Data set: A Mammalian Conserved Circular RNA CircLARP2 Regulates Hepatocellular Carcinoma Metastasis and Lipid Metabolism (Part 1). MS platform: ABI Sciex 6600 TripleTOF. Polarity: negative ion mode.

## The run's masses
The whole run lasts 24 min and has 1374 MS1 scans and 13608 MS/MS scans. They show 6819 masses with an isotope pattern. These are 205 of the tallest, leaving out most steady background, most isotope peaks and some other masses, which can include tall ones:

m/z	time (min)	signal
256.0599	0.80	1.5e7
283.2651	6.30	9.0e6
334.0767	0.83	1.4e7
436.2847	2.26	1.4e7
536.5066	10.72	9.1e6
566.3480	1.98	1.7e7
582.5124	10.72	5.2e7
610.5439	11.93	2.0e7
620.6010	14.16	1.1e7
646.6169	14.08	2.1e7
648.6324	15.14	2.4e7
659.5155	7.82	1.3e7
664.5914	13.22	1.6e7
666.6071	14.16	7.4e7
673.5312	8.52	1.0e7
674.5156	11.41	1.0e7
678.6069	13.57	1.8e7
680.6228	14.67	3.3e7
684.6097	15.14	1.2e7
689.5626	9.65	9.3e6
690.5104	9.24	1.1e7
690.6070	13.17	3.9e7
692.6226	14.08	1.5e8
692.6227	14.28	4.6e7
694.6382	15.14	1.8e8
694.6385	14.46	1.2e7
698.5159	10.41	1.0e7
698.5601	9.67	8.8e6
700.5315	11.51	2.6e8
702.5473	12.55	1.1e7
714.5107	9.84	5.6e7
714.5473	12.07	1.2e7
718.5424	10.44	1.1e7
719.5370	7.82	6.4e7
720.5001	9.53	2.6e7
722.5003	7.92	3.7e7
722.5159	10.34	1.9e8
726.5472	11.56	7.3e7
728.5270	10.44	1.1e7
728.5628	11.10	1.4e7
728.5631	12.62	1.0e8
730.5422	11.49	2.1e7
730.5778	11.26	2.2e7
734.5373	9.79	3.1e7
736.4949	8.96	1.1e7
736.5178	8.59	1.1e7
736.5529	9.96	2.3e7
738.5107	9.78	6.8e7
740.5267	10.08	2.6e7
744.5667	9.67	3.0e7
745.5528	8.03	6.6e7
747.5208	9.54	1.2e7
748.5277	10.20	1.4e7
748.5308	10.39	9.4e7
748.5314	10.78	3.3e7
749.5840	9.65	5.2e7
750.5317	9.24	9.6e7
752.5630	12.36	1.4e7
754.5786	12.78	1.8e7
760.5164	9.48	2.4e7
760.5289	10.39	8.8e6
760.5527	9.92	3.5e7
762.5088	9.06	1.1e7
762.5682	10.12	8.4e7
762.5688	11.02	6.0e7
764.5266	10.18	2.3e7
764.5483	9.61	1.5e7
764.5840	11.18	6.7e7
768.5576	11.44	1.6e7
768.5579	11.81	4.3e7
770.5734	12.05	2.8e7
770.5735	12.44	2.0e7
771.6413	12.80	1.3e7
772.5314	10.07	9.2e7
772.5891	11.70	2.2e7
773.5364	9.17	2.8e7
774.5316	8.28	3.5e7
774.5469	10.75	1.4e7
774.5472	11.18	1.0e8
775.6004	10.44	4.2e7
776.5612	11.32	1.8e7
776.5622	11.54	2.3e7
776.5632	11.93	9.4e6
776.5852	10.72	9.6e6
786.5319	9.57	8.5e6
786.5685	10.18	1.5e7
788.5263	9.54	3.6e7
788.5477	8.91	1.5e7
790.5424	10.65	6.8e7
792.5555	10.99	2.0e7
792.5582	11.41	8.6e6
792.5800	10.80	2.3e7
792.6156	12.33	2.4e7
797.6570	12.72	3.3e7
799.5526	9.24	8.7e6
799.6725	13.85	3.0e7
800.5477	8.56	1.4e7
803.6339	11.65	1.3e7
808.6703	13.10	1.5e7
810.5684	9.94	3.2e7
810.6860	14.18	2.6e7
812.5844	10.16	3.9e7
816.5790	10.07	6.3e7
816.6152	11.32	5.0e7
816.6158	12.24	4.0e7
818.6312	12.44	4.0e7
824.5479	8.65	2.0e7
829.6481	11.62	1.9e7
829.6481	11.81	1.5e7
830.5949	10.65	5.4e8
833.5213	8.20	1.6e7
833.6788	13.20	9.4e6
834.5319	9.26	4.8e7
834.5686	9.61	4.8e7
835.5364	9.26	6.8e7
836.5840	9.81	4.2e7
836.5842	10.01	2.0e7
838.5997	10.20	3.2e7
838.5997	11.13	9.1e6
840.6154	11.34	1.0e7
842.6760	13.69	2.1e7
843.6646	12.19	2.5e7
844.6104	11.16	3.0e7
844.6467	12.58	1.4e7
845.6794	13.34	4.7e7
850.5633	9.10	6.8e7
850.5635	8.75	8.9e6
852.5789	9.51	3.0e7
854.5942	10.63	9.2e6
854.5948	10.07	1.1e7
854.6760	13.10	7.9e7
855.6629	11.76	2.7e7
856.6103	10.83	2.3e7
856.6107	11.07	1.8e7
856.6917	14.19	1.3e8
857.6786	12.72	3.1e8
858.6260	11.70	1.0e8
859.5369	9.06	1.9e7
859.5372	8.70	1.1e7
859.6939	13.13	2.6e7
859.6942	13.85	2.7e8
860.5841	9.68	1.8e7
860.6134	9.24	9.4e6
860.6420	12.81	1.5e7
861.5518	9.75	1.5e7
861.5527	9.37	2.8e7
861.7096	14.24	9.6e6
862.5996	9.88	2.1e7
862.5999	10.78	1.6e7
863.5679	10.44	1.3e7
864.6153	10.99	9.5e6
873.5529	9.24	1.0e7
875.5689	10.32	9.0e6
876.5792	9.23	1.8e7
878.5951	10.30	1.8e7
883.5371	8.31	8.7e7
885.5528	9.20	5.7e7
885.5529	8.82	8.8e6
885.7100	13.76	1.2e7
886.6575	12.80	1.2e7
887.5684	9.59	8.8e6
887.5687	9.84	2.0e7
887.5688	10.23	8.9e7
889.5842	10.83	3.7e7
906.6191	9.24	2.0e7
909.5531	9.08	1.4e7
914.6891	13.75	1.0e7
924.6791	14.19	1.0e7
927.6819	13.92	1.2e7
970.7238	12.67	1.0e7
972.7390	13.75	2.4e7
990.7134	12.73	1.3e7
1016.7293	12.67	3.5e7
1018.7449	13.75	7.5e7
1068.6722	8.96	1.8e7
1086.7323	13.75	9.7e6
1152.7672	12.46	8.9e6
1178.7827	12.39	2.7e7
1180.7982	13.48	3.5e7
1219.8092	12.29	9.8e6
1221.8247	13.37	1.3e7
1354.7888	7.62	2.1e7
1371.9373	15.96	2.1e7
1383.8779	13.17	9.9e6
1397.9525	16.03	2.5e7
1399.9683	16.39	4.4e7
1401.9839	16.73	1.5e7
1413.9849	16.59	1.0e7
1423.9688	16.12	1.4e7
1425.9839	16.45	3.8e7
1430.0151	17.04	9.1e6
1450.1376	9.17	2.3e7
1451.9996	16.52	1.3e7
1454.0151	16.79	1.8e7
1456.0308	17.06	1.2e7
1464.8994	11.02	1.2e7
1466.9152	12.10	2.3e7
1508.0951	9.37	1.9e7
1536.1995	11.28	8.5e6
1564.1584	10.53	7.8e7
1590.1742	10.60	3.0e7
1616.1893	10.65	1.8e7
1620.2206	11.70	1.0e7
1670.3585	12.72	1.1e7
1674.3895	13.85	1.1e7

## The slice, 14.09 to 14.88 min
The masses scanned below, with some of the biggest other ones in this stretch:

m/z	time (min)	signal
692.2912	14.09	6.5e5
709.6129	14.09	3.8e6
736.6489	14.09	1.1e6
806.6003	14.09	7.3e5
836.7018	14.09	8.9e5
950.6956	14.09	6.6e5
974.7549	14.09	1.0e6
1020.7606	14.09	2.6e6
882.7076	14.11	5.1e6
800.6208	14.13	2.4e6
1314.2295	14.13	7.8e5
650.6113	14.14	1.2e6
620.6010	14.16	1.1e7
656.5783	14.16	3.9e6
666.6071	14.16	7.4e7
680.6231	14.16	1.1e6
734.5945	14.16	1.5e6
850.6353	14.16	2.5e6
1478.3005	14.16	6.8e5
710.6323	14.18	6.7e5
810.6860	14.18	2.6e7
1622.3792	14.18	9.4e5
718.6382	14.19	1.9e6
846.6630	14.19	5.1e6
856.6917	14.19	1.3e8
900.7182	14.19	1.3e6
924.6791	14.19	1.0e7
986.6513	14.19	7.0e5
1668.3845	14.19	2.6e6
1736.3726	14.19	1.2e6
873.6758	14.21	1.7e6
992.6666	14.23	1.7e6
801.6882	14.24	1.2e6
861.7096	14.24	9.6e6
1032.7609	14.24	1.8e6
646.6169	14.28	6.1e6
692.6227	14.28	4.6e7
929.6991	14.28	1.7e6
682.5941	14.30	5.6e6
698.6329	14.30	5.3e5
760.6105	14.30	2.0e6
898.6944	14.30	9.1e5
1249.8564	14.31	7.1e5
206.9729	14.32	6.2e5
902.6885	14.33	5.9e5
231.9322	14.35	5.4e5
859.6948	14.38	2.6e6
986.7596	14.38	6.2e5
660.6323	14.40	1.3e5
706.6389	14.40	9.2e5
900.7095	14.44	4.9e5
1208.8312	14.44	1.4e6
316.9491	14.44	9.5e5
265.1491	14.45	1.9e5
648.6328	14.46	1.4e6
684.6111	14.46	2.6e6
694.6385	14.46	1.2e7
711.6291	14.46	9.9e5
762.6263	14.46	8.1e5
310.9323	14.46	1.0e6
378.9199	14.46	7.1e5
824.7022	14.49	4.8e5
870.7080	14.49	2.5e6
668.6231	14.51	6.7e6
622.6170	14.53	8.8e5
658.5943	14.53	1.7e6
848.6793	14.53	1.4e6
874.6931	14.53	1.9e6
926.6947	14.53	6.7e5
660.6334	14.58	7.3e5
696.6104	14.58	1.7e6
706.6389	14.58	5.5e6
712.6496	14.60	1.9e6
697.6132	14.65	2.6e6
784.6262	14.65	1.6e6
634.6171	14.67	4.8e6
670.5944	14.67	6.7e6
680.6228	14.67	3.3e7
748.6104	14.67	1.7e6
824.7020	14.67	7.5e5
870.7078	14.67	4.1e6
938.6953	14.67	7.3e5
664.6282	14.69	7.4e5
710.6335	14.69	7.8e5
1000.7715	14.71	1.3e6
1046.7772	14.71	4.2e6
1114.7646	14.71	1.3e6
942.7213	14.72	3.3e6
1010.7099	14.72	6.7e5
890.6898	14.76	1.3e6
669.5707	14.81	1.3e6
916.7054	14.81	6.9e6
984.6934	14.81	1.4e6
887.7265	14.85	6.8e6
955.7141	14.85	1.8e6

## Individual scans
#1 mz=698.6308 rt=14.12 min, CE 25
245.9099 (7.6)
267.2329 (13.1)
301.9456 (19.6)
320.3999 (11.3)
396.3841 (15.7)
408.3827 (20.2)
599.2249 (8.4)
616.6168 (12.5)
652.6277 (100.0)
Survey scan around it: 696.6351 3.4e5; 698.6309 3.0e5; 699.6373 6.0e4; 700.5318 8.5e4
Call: The ion is C42H84NO6-. (p = 1.00). Likely class: Sphingolipids.
Peak assignments: 267.2329: C17H31O2-; 652.6277: C41H82NO4- (CH2O2 lost)

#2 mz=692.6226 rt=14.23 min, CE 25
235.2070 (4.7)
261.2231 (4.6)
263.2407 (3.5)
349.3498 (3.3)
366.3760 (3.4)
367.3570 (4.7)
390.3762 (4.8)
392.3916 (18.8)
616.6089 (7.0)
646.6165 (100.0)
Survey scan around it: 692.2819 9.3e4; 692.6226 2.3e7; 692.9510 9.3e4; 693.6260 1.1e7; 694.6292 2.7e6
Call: The ion is C43H82NO5-. (p = 1.00).
Peak assignments: 235.2070: C16H27O-; 261.2231: C18H29O-; 390.3762: C26H48NO-; 392.3916: C26H50NO-; 646.6165: C42H80NO3- (CH2O2 lost)

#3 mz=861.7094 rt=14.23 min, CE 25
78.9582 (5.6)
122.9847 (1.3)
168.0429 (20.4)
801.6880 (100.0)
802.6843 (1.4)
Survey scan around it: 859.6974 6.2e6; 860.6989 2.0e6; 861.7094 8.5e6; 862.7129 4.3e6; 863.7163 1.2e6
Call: [M+HCOO]- of SM 42:0;O2, C47H97N2O6P (rule-based lipid annotation).
Peak assignments: 168.0429: C4H11NO4P-; 801.6880: C46H94N2O6P- (C2H4O2 lost)

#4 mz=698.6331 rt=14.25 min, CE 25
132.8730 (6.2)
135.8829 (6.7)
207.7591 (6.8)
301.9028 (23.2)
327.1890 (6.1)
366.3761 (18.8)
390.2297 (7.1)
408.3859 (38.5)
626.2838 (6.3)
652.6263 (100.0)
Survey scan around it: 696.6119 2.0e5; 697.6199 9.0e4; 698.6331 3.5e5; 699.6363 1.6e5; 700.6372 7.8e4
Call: The ion is C42H84NO6-. (p = 1.00). Likely class: Sphingolipids.
Peak assignments: 366.3761: C24H48NO-; 408.3859: C26H50NO2-; 652.6263: C41H82NO4- (CH2O2 lost)

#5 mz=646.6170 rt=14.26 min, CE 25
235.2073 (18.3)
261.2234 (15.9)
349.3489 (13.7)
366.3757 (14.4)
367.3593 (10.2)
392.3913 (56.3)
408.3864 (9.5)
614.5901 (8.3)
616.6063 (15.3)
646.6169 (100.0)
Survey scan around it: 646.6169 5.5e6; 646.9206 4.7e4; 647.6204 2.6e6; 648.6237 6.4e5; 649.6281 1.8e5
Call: Appears at about the same time as scan 2, and the two masses fit one molecule, C42H81NO3, as [M+HCOO]- there and [M-H]- here. So this ion is probably C42H80NO3-.
Peak assignments: 235.2073: C16H27O-; 261.2234: C18H29O-; 349.3489: C24H45O-; 366.3757: C24H48NO-; 367.3593: C24H47O2-; 392.3913: C26H50NO-; 408.3864: C26H50NO2-; 614.5901: C41H76NO2- (CH4O lost); 616.6063: C41H78NO2- (CH2O lost); 646.6169: C42H80NO3- (precursor)

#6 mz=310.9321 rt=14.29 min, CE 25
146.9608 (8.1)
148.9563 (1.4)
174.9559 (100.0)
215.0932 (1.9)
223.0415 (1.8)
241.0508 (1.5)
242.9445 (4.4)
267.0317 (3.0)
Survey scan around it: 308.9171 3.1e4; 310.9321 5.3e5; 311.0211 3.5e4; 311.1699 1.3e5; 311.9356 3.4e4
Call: Reads as inorganic or metal-containing ion. (p = 0.80)

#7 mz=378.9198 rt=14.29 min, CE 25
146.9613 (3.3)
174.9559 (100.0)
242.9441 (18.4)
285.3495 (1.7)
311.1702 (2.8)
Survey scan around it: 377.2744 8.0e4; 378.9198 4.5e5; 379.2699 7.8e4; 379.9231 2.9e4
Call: Reads as inorganic or metal-containing ion. (p = 0.80)

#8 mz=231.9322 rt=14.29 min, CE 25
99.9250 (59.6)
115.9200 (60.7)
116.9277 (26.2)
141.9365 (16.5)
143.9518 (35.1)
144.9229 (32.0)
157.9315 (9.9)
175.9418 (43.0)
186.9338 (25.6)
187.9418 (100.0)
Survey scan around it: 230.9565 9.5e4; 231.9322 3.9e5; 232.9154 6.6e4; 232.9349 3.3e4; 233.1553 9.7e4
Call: Reads as inorganic or metal-containing ion. (p = 0.80)

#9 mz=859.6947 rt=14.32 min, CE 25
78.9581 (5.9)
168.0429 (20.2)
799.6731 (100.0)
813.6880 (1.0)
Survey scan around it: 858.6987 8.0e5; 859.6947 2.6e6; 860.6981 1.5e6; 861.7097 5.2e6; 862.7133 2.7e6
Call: The ion is C48H96N2O8P-. (p = 0.99).
Peak assignments: 168.0429: C4H11NO4P-; 799.6731: C46H92N2O6P- (C2H4O2 lost)

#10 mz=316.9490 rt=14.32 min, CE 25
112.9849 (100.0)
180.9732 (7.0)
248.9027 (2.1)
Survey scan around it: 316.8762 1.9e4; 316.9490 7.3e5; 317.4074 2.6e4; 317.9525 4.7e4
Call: Reads as inorganic or metal-containing ion. (p = 0.80)

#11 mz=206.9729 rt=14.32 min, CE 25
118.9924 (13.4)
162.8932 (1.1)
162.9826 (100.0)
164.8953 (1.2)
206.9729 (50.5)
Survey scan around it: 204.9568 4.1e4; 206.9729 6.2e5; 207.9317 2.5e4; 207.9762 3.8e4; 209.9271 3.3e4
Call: Reads as inorganic or metal-containing ion. (p = 0.80)

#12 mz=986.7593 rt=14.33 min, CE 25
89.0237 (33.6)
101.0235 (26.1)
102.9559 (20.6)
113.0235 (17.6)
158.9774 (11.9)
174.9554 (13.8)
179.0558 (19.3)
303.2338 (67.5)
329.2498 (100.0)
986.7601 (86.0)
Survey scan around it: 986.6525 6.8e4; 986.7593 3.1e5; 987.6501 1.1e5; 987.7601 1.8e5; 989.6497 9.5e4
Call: C59H105NO8P-; most likely C59H106NO8P as [M-H]-. No structure assigned. A better scan would help confirm this. (p = 0.75).
Ranked candidates for C59H106NO8P [M-H]-: CCC=CCC=CCC=CCC=CCCCCCCC(=O)OC(COC=CCCCCCCCCC=CCCCCCC)COP(=O)(O)OCCNC(=O)CCCCCCCCCCCCCCC: 0.15; CCC=CCC=CCC=CCC=CCCCCCCC(=O)OC(COC=CCCCCCCCCCCCCCC)COP(=O)(O)OCCNC(=O)CCCCCCCC=CCCCCCCCC: 0.08; other: 0.77
Peak assignments: 89.0237: C3H5O3-; 303.2338: C20H31O2-; 329.2498: C22H33O2-; 986.7601: C59H105NO8P- (precursor)

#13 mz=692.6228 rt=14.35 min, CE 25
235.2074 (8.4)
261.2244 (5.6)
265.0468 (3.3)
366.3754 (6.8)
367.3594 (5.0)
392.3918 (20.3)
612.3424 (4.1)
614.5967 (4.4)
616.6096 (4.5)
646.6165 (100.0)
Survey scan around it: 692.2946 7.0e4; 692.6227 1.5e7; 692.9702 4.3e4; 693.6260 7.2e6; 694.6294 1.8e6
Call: The ion is C43H82NO5-. (p = 1.00).
Peak assignments: 235.2074: C16H27O-; 366.3754: C24H48NO-; 367.3594: C24H47O2-; 392.3918: C26H50NO-; 646.6165: C42H80NO3- (CH2O2 lost)

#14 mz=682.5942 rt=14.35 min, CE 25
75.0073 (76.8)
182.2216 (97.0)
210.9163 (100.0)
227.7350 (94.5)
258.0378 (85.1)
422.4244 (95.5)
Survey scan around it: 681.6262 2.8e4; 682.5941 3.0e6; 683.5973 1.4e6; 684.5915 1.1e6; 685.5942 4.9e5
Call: Appears at about the same time as scan 2, and the two masses fit one molecule, C42H81NO3, as [M+HCOO]- there and [M+Cl]- here. The ion is then C42H81ClNO3-.

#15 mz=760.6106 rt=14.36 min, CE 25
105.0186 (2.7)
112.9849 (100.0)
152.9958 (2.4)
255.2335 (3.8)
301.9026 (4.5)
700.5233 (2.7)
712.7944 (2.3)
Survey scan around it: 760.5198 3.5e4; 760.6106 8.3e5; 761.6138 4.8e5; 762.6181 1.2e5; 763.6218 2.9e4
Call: Appears at about the same time as scan 2, and together they fit one molecule, C42H81NO3, as [M+HCOO]- there and [M+HCOO+HCOONa]- here. Going by this scan only: The ion is C44H81F3NO5-. This ion alone may not settle the call.

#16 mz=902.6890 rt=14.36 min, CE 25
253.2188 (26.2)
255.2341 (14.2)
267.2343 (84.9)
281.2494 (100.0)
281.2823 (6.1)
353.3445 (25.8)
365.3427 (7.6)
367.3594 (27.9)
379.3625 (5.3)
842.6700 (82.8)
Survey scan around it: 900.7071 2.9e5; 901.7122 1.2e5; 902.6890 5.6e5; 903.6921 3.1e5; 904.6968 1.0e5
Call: Lipid: PC 41:1 (C49H96NO8P, [M+HCOO]-).
Peak assignments: 253.2188: C16H29O2-; 255.2341: C16H31O2-; 267.2343: C17H31O2-; 281.2494: C18H33O2-; 353.3445: C23H45O2-; 365.3427: C24H45O2-; 367.3594: C24H47O2-

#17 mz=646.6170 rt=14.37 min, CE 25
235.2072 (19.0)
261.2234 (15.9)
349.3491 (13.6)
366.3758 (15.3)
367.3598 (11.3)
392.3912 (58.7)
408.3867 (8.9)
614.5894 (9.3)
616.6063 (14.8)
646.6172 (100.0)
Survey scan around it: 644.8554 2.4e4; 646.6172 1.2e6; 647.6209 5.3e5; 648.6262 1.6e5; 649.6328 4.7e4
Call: Elutes with scan 2, and together they fit one molecule, C42H81NO3, as [M+HCOO]- there and [M-H]- here. So this ion is probably C42H80NO3-.
Peak assignments: 235.2072: C16H27O-; 261.2234: C18H29O-; 349.3491: C24H45O-; 366.3758: C24H48NO-; 367.3598: C24H47O2-; 392.3912: C26H50NO-; 408.3867: C26H50NO2-; 614.5894: C41H76NO2- (CH4O lost); 616.6063: C41H78NO2- (CH2O lost); 646.6172: C42H80NO3- (precursor)

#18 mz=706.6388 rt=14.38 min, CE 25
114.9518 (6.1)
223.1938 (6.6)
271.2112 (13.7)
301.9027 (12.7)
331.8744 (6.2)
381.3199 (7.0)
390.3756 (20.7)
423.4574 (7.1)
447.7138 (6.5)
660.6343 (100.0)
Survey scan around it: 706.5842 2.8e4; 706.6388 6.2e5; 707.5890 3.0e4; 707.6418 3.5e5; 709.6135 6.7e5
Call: The ion is C44H84NO5-.

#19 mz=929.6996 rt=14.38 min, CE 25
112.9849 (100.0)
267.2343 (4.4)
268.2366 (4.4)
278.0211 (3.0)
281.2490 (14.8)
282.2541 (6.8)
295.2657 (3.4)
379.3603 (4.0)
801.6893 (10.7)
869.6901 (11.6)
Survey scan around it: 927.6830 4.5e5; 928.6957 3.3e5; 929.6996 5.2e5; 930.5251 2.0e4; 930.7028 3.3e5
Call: Comes out with scan 3, and together they fit one molecule, C47H97N2O6P, as [M+HCOO]- there and [M+HCOO+HCOONa]- here. So this ion is probably C49H99N2NaO10P-.

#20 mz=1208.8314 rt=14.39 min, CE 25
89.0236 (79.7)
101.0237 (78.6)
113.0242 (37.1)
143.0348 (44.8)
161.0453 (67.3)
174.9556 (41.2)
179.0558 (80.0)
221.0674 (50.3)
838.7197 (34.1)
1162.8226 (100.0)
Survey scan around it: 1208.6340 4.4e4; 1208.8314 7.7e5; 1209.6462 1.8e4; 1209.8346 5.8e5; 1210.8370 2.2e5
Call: The ion is C63H118NO20-. (p = 0.97). Likely class: Sphingolipids.
Peak assignments: 113.0242: C5H5O3-; 143.0348: C6H7O4-; 161.0453: C6H9O5-; 179.0558: C6H11O6-; 221.0674: C8H13O7-; 1162.8226: C62H116NO18- (CH2O2 lost)

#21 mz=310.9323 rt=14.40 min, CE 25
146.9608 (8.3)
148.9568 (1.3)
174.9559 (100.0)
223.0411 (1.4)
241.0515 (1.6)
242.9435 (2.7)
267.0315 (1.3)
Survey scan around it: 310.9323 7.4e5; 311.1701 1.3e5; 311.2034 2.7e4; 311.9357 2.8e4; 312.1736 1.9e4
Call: Reads as inorganic or metal-containing ion. (p = 0.80)

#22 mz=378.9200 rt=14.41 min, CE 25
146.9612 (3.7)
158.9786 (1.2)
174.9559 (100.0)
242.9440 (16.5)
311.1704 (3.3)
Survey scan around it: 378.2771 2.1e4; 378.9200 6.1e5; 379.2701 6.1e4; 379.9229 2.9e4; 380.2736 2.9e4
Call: Reads as inorganic or metal-containing ion. (p = 0.80)

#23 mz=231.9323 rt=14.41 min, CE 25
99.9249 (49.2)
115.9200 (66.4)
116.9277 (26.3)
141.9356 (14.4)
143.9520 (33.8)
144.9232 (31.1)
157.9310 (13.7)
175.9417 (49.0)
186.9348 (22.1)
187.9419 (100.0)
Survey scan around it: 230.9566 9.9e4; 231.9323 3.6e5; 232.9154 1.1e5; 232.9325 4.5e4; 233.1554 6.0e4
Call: Reads as inorganic or metal-containing ion. (p = 0.80)

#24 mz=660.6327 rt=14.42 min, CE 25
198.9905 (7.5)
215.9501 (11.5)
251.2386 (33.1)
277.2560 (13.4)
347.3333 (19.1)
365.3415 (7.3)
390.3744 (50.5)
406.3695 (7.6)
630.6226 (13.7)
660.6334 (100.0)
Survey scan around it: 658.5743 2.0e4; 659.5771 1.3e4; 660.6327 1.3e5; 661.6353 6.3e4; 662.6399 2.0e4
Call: The ion is C43H82NO3-. (p = 0.99). Likely class: Sphingolipids.
Peak assignments: 251.2386: C17H31O-; 347.3333: C24H43O-; 390.3744: C26H48NO-; 406.3695: C26H48NO2-; 630.6226: C42H80NO2- (CH2O lost); 660.6334: C43H82NO3- (precursor)

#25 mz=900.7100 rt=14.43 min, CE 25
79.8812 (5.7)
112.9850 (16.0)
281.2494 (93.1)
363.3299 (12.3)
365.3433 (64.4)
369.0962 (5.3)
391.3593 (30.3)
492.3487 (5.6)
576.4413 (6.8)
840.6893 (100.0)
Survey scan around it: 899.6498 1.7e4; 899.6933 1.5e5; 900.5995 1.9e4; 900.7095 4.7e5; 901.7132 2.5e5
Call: Lipid PC O-42:2 (C50H98NO7P, [M+HCOO]-); chains and positions are not fixed. (p = 0.96).
Peak assignments: 281.2494: C18H33O2-; 365.3433: C24H45O2-; 391.3593: C26H47O2-; 576.4413: C31H63NO6P-; 840.6893: C49H95NO7P- (C2H4O2 lost)

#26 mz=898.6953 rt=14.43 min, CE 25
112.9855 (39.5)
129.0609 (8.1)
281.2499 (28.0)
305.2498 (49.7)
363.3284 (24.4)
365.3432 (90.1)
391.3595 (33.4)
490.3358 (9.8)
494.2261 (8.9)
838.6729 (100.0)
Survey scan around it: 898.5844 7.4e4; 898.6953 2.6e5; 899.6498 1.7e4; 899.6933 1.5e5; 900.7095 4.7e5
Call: Tentatively the lipid PC O-42:3 (C50H96NO7P, [M+HCOO]-). (p = 0.56).
Peak assignments: 281.2499: C18H33O2-; 305.2498: C20H33O2-; 363.3284: C24H43O2-; 365.3432: C24H45O2-; 391.3595: C26H47O2-; 838.6729: C49H93NO7P- (C2H4O2 lost)

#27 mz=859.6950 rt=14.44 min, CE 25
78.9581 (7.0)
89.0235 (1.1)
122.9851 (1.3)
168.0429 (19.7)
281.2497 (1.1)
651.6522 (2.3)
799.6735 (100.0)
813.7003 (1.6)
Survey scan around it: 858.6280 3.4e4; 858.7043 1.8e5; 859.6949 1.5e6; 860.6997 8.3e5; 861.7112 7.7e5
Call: Fragments are those of a sphingomyelin. Mass fits SM 42:1;O2, C47H95N2O6P, as [M+HCOO]-.
Peak assignments: 168.0429: C4H11NO4P-; 799.6735: C46H92N2O6P- (C2H4O2 lost)

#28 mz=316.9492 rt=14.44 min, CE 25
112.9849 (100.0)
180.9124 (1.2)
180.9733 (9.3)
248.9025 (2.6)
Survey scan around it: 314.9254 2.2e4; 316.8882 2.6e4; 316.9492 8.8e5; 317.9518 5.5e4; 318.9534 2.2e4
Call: Reads as inorganic or metal-containing ion. (p = 0.80)

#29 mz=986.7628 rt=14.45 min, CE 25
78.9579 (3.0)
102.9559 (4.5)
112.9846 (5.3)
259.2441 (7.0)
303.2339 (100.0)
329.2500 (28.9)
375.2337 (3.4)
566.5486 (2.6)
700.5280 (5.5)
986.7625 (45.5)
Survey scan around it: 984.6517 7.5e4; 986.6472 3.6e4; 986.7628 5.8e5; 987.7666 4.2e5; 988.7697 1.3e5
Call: C59H105NO8P-; most likely C59H106NO8P as [M-H]-. No structure assigned. (p = 0.80).
Ranked candidates for C59H106NO8P [M-H]-: CCC=CCC=CCC=CCC=CCCCCCCC(=O)OC(COC=CCCCCCCCCC=CCCCCCC)COP(=O)(O)OCCNC(=O)CCCCCCCCCCCCCCC: 0.20; CCC=CCC=CCC=CCC=CCCCCCCC(=O)OC(COC=CCCCCCCCCCCCCCC)COP(=O)(O)OCCNC(=O)CCCCCCCC=CCCCCCCCC: 0.11; CCCCCC=CCC=CCC=CCC=CCCCC(=O)OC(COC=CCCCCCCCCC=CCCCCCCCC)COP(=O)(O)OCCNC(=O)CCCCCCCCCCCCC: 0.03; other: 0.66
Peak assignments: 259.2441: C19H31-; 303.2339: C20H31O2-; 329.2500: C22H33O2-; 986.7625: C59H105NO8P- (precursor)

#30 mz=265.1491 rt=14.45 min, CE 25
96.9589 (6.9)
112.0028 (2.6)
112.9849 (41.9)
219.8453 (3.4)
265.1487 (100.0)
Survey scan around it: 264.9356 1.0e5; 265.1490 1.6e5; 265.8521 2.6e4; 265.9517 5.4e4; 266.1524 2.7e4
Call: Best ion formula, uncertain: C12H25O4S-.

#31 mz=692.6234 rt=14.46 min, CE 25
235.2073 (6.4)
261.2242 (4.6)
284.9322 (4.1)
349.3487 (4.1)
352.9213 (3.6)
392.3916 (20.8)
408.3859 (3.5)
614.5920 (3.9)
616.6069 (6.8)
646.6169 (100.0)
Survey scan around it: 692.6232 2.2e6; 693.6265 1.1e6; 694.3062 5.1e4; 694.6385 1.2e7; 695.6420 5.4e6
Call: The ion is C43H82NO5-. (p = 1.00).
Peak assignments: 235.2073: C16H27O-; 261.2242: C18H29O-; 349.3487: C24H45O-; 392.3916: C26H50NO-; 616.6069: C41H78NO2- (C2H4O3 lost); 646.6169: C42H80NO3- (CH2O2 lost)

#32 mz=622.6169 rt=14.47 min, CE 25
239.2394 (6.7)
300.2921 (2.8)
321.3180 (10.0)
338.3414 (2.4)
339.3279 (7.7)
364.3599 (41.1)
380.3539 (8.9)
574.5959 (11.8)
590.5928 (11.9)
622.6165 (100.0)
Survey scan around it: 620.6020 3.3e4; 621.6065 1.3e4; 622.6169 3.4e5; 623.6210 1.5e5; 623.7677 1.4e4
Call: The ion is C40H80NO3-. (p = 1.00).
Peak assignments: 239.2394: C16H31O-; 300.2921: C18H38NO2-; 321.3180: C22H41O-; 339.3279: C22H43O2-; 364.3599: C24H46NO-; 380.3539: C24H46NO2-; 574.5959: C39H76NO- (CH4O2 lost); 622.6165: C40H80NO3- (precursor)

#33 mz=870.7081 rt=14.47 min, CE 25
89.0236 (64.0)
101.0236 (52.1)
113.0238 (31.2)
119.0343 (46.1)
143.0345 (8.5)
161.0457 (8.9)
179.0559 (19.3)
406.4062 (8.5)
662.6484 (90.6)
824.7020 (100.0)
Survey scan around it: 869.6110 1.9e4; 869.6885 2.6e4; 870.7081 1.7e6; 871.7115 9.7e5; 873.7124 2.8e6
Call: The ion is C50H96NO10-. (p = 0.99). Likely class: Sphingolipids.
Peak assignments: 113.0238: C5H5O3-; 143.0345: C6H7O4-; 161.0457: C6H9O5-; 179.0559: C6H11O6-; 406.4062: C27H52NO-; 662.6484: C43H84NO3-; 824.7020: C49H94NO8- (CH2O2 lost)

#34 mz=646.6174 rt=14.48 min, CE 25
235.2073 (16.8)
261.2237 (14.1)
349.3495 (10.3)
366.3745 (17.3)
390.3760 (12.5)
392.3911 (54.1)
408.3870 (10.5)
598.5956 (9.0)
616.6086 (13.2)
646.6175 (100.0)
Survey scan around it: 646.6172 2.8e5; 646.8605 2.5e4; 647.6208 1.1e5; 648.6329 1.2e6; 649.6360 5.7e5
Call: This mass peaks at the same time as that of scan 2, and together they fit one molecule, C42H81NO3, as [M+HCOO]- there and [M-H]- here. The ion is then C42H80NO3-.
Peak assignments: 235.2073: C16H27O-; 261.2237: C18H29O-; 349.3495: C24H45O-; 366.3745: C24H48NO-; 390.3760: C26H48NO-; 392.3911: C26H50NO-; 408.3870: C26H50NO2-; 598.5956: C41H76NO- (CH4O2 lost); 646.6175: C42H80NO3- (precursor)

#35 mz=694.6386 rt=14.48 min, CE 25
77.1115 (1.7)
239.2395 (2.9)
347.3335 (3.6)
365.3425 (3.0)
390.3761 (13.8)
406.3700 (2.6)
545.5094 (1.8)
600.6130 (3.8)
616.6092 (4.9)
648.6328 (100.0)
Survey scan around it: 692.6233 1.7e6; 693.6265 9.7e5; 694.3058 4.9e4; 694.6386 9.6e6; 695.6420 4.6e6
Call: The ion is C43H84NO5-. (p = 1.00). Likely class: Sphingolipids.
Peak assignments: 390.3761: C26H48NO-; 648.6328: C42H82NO3- (CH2O2 lost)

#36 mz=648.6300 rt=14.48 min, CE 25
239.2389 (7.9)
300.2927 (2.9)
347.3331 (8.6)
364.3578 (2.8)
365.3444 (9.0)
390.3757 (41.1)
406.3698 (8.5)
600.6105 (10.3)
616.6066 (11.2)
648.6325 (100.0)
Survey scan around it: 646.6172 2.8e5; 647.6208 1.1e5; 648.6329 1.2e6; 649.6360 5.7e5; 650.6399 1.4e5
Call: Appears at about the same time as scan 35, and together they fit one molecule, C42H83NO3, as [M+HCOO]- there and [M-H]- here. The ion is then C42H82NO3-.
Peak assignments: 239.2389: C16H31O-; 347.3331: C24H43O-; 365.3444: C24H45O2-; 390.3757: C26H48NO-; 406.3698: C26H48NO2-; 600.6105: C41H78NO- (CH4O2 lost); 616.6066: C41H78NO2- (CH4O lost); 648.6325: C42H82NO3- (precursor)

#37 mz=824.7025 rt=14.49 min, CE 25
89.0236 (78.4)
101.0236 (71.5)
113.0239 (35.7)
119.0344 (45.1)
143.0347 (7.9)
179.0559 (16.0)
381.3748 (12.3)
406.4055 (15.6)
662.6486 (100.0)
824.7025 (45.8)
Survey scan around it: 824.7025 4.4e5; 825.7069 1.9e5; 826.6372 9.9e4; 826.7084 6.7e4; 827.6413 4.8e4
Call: Elutes with scan 33, whose fragments include this mass, so it may be a piece broken off in the ion source. From this scan alone: C49H94NO8-; most likely C49H95NO8 as [M-H]-. No structure assigned. (p = 0.99). Likely class: Sphingolipids.
Peak assignments: 113.0239: C5H5O3-; 119.0344: C4H7O4-; 143.0347: C6H7O4-; 179.0559: C6H11O6-; 381.3748: C25H49O2-; 406.4055: C27H52NO-; 662.6486: C43H84NO3- (C6H10O5 lost); 824.7025: C49H94NO8- (precursor)

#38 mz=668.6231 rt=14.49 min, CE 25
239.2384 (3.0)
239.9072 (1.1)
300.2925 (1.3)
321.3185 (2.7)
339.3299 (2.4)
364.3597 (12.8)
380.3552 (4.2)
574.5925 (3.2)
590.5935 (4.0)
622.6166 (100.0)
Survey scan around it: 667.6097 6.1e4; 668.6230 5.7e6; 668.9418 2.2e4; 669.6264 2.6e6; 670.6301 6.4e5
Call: Appears at about the same time as scan 32, and together they fit one molecule, C40H81NO3, as [M-H]- there and [M+HCOO]- here. That would make the ion C41H82NO5-.
Peak assignments: 364.3597: C24H46NO-; 380.3552: C24H46NO2-; 622.6166: C40H80NO3- (CH2O2 lost)

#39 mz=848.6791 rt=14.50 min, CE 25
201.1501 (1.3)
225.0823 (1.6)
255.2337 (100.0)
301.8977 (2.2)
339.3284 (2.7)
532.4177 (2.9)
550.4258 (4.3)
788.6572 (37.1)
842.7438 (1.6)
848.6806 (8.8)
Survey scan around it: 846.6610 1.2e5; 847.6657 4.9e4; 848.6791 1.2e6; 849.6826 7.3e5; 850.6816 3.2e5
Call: C47H95NO9P-; most likely C46H94NO7P as [M+HCOO]-. No structure assigned. (p = 1.00). Likely class: Glycerophospholipids.
Peak assignments: 255.2337: C16H31O2-; 550.4258: C29H61NO6P-; 788.6572: C45H91NO7P- (C2H4O2 lost); 848.6806: C47H95NO9P- (precursor)

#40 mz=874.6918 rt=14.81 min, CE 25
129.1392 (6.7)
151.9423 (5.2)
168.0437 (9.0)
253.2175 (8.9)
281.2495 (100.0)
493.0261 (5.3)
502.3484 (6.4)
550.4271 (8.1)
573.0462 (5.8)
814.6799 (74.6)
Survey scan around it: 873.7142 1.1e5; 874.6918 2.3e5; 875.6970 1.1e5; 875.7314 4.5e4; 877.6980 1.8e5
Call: Tentatively the lipid PC O-40:1 (C48H96NO7P, [M+HCOO]-). (p = 0.66).
Peak assignments: 168.0437: C4H11NO4P-; 253.2175: C16H29O2-; 281.2495: C18H33O2-; 550.4271: C29H61NO6P-

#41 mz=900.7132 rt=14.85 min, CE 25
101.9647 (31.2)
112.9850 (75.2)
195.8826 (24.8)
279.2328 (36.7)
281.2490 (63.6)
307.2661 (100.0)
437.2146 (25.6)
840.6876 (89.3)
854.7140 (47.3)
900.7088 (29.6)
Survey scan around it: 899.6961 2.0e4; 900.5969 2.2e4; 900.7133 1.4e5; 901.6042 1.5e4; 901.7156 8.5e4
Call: Likely the lipid PC O-42:2 (C50H98NO7P, [M+HCOO]-). A better scan would help confirm this. (p = 0.74).
Peak assignments: 279.2328: C18H31O2-; 281.2490: C18H33O2-; 307.2661: C20H35O2-; 840.6876: C49H95NO7P- (C2H4O2 lost); 900.7088: C51H99NO9P- (precursor)

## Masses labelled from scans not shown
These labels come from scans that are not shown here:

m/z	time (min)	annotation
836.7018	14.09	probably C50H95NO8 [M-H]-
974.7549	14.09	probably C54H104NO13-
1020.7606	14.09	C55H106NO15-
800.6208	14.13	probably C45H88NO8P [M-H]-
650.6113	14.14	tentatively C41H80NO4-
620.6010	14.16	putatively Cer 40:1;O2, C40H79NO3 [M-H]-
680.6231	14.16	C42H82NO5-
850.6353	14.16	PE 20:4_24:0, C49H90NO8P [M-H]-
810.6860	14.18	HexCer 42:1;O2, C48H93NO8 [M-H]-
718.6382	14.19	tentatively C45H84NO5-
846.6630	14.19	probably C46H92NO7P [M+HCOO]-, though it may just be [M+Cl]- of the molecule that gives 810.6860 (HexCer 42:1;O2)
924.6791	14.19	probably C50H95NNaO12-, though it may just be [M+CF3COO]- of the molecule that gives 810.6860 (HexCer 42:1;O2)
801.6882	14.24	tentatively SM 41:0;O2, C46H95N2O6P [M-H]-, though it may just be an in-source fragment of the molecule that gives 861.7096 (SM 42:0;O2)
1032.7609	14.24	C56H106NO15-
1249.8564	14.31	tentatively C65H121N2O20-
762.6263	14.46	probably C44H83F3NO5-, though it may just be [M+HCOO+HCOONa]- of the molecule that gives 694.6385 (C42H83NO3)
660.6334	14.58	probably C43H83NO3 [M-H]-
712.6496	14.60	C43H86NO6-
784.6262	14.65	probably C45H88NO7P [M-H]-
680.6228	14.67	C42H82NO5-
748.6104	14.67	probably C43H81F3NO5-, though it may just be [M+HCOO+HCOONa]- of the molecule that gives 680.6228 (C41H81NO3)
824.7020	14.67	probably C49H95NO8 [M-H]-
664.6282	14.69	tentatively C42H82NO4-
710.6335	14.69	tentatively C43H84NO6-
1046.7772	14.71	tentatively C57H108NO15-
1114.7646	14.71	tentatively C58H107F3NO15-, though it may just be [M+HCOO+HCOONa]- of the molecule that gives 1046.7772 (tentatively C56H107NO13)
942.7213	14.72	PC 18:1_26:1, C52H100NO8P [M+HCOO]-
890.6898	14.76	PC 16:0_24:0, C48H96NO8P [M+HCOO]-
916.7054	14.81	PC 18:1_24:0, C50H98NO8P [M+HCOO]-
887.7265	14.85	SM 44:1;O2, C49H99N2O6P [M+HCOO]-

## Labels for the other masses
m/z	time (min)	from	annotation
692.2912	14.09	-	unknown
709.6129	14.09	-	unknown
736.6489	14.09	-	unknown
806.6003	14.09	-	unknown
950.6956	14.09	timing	probably [M+CF3COO]- of the molecule that gives 836.7018 (C50H95NO8)
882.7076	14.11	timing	probably [M+HCOO]- of the molecule that gives 836.7018 (C50H95NO8)
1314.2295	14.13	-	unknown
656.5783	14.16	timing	probably [M+Cl]- of the molecule that gives 620.6010 (putatively Cer 40:1;O2)
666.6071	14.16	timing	probably [M+HCOO]- of the molecule that gives 620.6010 (putatively Cer 40:1;O2)
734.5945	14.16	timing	probably [M+CF3COO]- of the molecule that gives 620.6010 (putatively Cer 40:1;O2)
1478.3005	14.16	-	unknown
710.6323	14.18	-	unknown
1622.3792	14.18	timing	probably [2M-H]- of the molecule that gives 810.6860 (HexCer 42:1;O2)
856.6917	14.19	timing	probably [M+HCOO]- of the molecule that gives 810.6860 (HexCer 42:1;O2)
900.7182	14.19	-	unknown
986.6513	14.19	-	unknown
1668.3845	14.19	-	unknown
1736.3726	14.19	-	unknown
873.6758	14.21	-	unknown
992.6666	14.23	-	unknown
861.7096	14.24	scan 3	SM 42:0;O2, C47H97N2O6P [M+HCOO]-
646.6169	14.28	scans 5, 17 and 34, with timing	probably [M-H]- of the molecule that gives 692.6227 (C42H81NO3)
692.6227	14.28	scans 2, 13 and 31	C43H82NO5-, which with 646.6169 and 682.5941 fits [M+HCOO]- of C42H81NO3
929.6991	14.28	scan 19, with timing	probably [M+HCOO+HCOONa]- of the molecule that gives 861.7096 (SM 42:0;O2)
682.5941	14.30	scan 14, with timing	probably [M+Cl]- of the molecule that gives 692.6227 (C42H81NO3)
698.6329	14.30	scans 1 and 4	C42H84NO6-
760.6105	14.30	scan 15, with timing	probably C44H81F3NO5-, though it may just be [M+HCOO+HCOONa]- of the molecule that gives 692.6227 (C42H81NO3)
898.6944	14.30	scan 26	tentatively PC O-42:3, C50H96NO7P [M+HCOO]-
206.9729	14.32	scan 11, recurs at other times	probably an inorganic or metal-containing ion (perhaps background, or a peak's tail)
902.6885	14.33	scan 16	PC 41:1, C49H96NO8P [M+HCOO]-
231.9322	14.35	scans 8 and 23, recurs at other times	probably an inorganic or metal-containing ion (perhaps background, or a peak's tail)
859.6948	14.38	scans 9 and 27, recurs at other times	SM 42:1;O2, C47H95N2O6P [M+HCOO]- (perhaps background, or a peak's tail)
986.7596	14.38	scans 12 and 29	probably C59H106NO8P [M-H]-
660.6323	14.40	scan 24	C43H82NO3-
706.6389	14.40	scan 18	probably C44H84NO5-
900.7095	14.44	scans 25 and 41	PC O-42:2, C50H98NO7P [M+HCOO]-
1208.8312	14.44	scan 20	C63H118NO20-
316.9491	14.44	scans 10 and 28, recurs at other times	probably an inorganic or metal-containing ion (perhaps background, or a peak's tail)
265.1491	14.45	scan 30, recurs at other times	tentatively C12H25O4S- (perhaps background, or a peak's tail)
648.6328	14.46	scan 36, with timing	probably [M-H]- of the molecule that gives 694.6385 (C42H83NO3)
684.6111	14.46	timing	probably [M+Cl]- of the molecule that gives 694.6385 (C42H83NO3)
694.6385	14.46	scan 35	C43H84NO5-, which with 648.6328, 684.6111 and 711.6291 fits [M+HCOO]- of C42H83NO3
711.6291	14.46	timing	probably [M+NO3]- of the molecule that gives 694.6385 (C42H83NO3)
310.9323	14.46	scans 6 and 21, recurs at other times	probably an inorganic or metal-containing ion (perhaps background, or a peak's tail)
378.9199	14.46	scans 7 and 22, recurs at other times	probably an inorganic or metal-containing ion (perhaps background, or a peak's tail)
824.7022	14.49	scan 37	probably C49H95NO8 [M-H]-
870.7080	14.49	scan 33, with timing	probably [M+HCOO]- of the molecule that gives 824.7022 (C49H95NO8)
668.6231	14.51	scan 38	C41H82NO5-, which with 622.6170 and 658.5943 fits [M+HCOO]- of C40H81NO3
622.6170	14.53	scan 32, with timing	probably [M-H]- of the molecule that gives 668.6231 (C40H81NO3)
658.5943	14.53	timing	probably [M+Cl]- of the molecule that gives 668.6231 (C40H81NO3)
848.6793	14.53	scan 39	probably C46H94NO7P [M+HCOO]-
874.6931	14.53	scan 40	tentatively PC O-40:1, C48H96NO7P [M+HCOO]-
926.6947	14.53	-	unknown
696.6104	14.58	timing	probably [M+Cl]- of the molecule that gives 660.6334 (C43H83NO3)
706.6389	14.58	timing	probably [M+HCOO]- of the molecule that gives 660.6334 (C43H83NO3)
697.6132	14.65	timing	probably [M+NO3]- of the molecule that gives 680.6228 (C41H81NO3)
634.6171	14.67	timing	probably [M-H]- of the molecule that gives 680.6228 (C41H81NO3)
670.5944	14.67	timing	probably [M+Cl]- of the molecule that gives 680.6228 (C41H81NO3)
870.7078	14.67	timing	probably [M+HCOO]- of the molecule that gives 824.7020 (C49H95NO8)
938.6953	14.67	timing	probably [M+CF3COO]- of the molecule that gives 824.7020 (C49H95NO8)
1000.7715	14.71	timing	probably [M-H]- of the molecule that gives 1046.7772 (tentatively C56H107NO13)
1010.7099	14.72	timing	probably [M+HCOO+HCOONa]- of the molecule that gives 942.7213 (PC 18:1_26:1)
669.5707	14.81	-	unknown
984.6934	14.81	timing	probably [M+HCOO+HCOONa]- of the molecule that gives 916.7054 (PC 18:1_24:0)
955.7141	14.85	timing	probably [M+HCOO+HCOONa]- of the molecule that gives 887.7265 (SM 44:1;O2)

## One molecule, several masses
- At 14.09 min, 3 masses probably come from one molecule, C50H95NO8: 836.7018 [M-H]-, 882.7076 [M+HCOO]- and 950.6956 [M+CF3COO]-.
- At 14.16 min, 4 masses probably come from one molecule, putatively Cer 40:1;O2 (C40H79NO3): 620.6010 [M-H]-, 666.6071 [M+HCOO]-, 656.5783 [M+Cl]- and 734.5945 [M+CF3COO]-.
- At 14.18 min, 3 masses probably come from one molecule, HexCer 42:1;O2 (C48H93NO8): 810.6860 [M-H]-, 856.6917 [M+HCOO]- and 1622.3792 [2M-H]-.
- At 14.24 min, 2 masses probably come from one molecule, SM 42:0;O2 (C47H97N2O6P): 861.7096 [M+HCOO]- and 929.6991 [M+HCOO+HCOONa]-.
- At 14.28 min, 3 masses probably come from one molecule, C42H81NO3: 692.6227 [M+HCOO]-, 646.6169 [M-H]- and 682.5941 [M+Cl]-.
- At 14.46 min, 4 masses probably come from one molecule, C42H83NO3: 694.6385 [M+HCOO]-, 648.6328 [M-H]-, 684.6111 [M+Cl]- and 711.6291 [M+NO3]-.
- At 14.49 min, 2 masses probably come from one molecule, C49H95NO8: 824.7022 [M-H]- and 870.7080 [M+HCOO]-.
- At 14.51 min, 3 masses probably come from one molecule, C40H81NO3: 668.6231 [M+HCOO]-, 622.6170 [M-H]- and 658.5943 [M+Cl]-.
- At 14.58 min, 3 masses probably come from one molecule, C43H83NO3: 660.6334 [M-H]-, 706.6389 [M+HCOO]- and 696.6104 [M+Cl]-.
- At 14.67 min, 3 masses probably come from one molecule, C49H95NO8: 824.7020 [M-H]-, 870.7078 [M+HCOO]- and 938.6953 [M+CF3COO]-.
- At 14.67 min, 4 masses probably come from one molecule, C41H81NO3: 680.6228 [M+HCOO]-, 634.6171 [M-H]-, 670.5944 [M+Cl]- and 697.6132 [M+NO3]-.
- At 14.71 min, 2 masses probably come from one molecule, C56H107NO13: 1046.7772 [M+HCOO]- and 1000.7715 [M-H]-.
- At 14.72 min, 2 masses probably come from one molecule, PC 18:1_26:1 (C52H100NO8P): 942.7213 [M+HCOO]- and 1010.7099 [M+HCOO+HCOONa]-.
- At 14.81 min, 2 masses probably come from one molecule, PC 18:1_24:0 (C50H98NO8P): 916.7054 [M+HCOO]- and 984.6934 [M+HCOO+HCOONa]-.
- At 14.85 min, 2 masses probably come from one molecule, SM 44:1;O2 (C49H99N2O6P): 887.7265 [M+HCOO]- and 955.7141 [M+HCOO+HCOONa]-.